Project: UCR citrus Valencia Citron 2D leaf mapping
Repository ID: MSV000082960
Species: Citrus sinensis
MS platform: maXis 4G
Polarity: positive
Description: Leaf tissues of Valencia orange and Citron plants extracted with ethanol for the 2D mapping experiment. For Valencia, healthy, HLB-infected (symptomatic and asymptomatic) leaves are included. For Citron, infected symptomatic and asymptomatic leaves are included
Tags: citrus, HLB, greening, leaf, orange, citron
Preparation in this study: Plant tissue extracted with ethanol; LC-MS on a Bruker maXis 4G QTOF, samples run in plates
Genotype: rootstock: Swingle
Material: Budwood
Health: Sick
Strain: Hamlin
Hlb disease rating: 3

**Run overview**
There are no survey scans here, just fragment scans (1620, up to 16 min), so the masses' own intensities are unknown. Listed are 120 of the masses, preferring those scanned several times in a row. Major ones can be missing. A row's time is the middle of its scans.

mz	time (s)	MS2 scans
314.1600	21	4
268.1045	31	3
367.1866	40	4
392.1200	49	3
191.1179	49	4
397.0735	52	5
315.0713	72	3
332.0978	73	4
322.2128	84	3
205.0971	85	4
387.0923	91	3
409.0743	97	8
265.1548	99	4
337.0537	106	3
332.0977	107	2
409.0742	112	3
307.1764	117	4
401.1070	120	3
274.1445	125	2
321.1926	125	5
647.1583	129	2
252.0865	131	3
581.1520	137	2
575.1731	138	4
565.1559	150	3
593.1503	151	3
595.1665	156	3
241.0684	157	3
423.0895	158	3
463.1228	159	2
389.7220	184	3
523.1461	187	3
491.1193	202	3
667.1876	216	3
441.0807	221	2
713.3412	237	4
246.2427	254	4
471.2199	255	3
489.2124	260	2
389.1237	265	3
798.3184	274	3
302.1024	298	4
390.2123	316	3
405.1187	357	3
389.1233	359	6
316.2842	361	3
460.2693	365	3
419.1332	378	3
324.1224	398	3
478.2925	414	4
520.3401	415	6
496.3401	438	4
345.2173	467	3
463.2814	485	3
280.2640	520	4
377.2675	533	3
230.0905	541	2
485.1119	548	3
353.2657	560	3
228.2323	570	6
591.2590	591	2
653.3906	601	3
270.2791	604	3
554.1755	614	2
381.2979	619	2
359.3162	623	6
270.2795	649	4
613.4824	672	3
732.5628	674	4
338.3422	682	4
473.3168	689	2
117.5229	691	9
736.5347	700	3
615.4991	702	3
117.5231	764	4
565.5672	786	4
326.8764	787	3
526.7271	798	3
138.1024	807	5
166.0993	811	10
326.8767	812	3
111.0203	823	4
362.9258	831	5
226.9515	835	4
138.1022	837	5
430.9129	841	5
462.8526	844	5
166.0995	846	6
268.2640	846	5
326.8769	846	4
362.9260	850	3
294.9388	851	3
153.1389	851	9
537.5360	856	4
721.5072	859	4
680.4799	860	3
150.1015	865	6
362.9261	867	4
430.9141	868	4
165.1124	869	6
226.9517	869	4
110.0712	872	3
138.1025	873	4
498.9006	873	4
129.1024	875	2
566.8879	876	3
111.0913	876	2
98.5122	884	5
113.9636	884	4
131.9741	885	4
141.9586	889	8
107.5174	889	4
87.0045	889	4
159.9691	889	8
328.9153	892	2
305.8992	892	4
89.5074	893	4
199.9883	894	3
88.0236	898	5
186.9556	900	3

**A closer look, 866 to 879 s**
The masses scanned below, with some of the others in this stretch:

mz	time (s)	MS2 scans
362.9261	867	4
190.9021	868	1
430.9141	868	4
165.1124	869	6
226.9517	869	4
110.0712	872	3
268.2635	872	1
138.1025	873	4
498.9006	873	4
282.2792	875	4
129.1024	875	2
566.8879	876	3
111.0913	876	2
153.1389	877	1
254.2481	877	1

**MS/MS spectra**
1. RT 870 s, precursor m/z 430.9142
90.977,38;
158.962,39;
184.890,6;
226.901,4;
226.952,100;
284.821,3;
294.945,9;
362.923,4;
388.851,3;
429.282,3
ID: Reads as salt cluster ion. Confidence 0.80.

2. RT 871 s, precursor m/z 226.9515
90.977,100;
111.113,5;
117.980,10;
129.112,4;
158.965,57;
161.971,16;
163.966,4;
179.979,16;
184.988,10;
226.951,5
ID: Reads as salt cluster ion. Confidence 0.80.

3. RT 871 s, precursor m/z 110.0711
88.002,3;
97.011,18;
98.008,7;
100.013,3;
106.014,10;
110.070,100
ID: Ion C5H8N3+, likely [M+H]+ of C5H7N3; structure open.

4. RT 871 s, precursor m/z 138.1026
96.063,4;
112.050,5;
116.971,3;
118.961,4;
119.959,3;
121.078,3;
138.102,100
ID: Ion formula probably C7H12N3+.

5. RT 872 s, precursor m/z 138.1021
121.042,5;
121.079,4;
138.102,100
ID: The ion is C7H12N3+. A better scan would help confirm this.

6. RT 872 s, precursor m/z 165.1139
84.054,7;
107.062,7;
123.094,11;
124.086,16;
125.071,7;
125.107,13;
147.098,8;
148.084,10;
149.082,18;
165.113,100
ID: Ion formula probably C8H13N4+.

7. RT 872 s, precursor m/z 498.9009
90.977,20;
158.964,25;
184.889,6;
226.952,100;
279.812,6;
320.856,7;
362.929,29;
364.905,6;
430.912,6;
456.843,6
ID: Reads as salt cluster ion. Confidence 0.80.

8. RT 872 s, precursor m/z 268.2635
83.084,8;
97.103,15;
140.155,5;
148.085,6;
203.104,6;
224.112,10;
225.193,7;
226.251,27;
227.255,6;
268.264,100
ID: Ion formula probably C17H34NO+.

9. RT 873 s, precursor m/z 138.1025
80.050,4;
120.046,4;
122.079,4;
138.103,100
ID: Ion C7H12N3+, likely [M+H]+ of C7H11N3; structure open.

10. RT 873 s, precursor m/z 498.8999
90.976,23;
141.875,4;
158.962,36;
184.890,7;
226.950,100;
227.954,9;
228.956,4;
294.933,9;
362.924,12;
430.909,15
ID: Reads as salt cluster ion. Confidence 0.80.

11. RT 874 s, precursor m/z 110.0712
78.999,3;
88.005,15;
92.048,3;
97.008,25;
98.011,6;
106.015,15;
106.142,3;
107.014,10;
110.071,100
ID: Ion C5H8N3+, likely [M+H]+ of C5H7N3; structure open.

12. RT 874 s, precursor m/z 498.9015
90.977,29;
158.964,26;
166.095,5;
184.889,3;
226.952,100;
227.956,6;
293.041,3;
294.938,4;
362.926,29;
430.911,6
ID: Reads as salt cluster ion. Confidence 0.80.

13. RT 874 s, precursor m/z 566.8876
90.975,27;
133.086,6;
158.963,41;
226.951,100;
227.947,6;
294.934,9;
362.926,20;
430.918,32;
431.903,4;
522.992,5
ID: Reads as salt cluster ion. Confidence 0.80.

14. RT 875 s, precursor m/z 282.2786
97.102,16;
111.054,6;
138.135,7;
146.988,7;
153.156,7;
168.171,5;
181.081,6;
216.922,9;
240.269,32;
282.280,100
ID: Ion C18H36NO+, likely [M+H]+ of C18H35NO; structure open.

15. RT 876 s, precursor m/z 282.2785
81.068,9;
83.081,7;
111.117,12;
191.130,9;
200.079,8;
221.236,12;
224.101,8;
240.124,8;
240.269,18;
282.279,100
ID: Ion formula probably C18H36NO+.

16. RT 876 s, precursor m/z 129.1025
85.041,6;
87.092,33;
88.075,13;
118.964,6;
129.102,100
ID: Ion formula probably C6H13N2O+. Confidence 0.71.
Peaks: 85.041 C3H5N2O+ (C3H8 lost); 87.092 C4H11N2+ (C2H2O lost); 88.075 C4H10NO+ (C2H3N lost); 129.102 C6H13N2O+ (precursor)

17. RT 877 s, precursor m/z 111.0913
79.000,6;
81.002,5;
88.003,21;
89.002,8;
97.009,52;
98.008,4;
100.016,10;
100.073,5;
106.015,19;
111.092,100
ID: Ion formula probably C6H11N2+. A better scan would help confirm this.

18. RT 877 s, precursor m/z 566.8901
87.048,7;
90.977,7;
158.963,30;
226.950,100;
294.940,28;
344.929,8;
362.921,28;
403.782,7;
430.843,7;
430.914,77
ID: Reads as salt cluster ion. Confidence 0.80.

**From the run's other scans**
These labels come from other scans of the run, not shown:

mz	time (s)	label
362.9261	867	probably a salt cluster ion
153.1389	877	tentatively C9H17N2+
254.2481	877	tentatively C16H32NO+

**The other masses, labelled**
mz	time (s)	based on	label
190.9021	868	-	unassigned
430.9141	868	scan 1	probably a salt cluster ion
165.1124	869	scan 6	tentatively C8H13N4+
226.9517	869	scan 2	probably a salt cluster ion
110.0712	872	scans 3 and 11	probably C5H7N3 [M+H]+
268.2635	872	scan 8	tentatively C17H34NO+
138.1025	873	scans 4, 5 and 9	probably C7H11N3 [M+H]+
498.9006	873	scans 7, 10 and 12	probably a salt cluster ion
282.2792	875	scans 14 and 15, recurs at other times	probably C18H35NO [M+H]+ (perhaps background, or a peak's tail)
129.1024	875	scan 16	tentatively C6H13N2O+
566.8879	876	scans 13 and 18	probably a salt cluster ion
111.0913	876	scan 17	tentatively C6H11N2+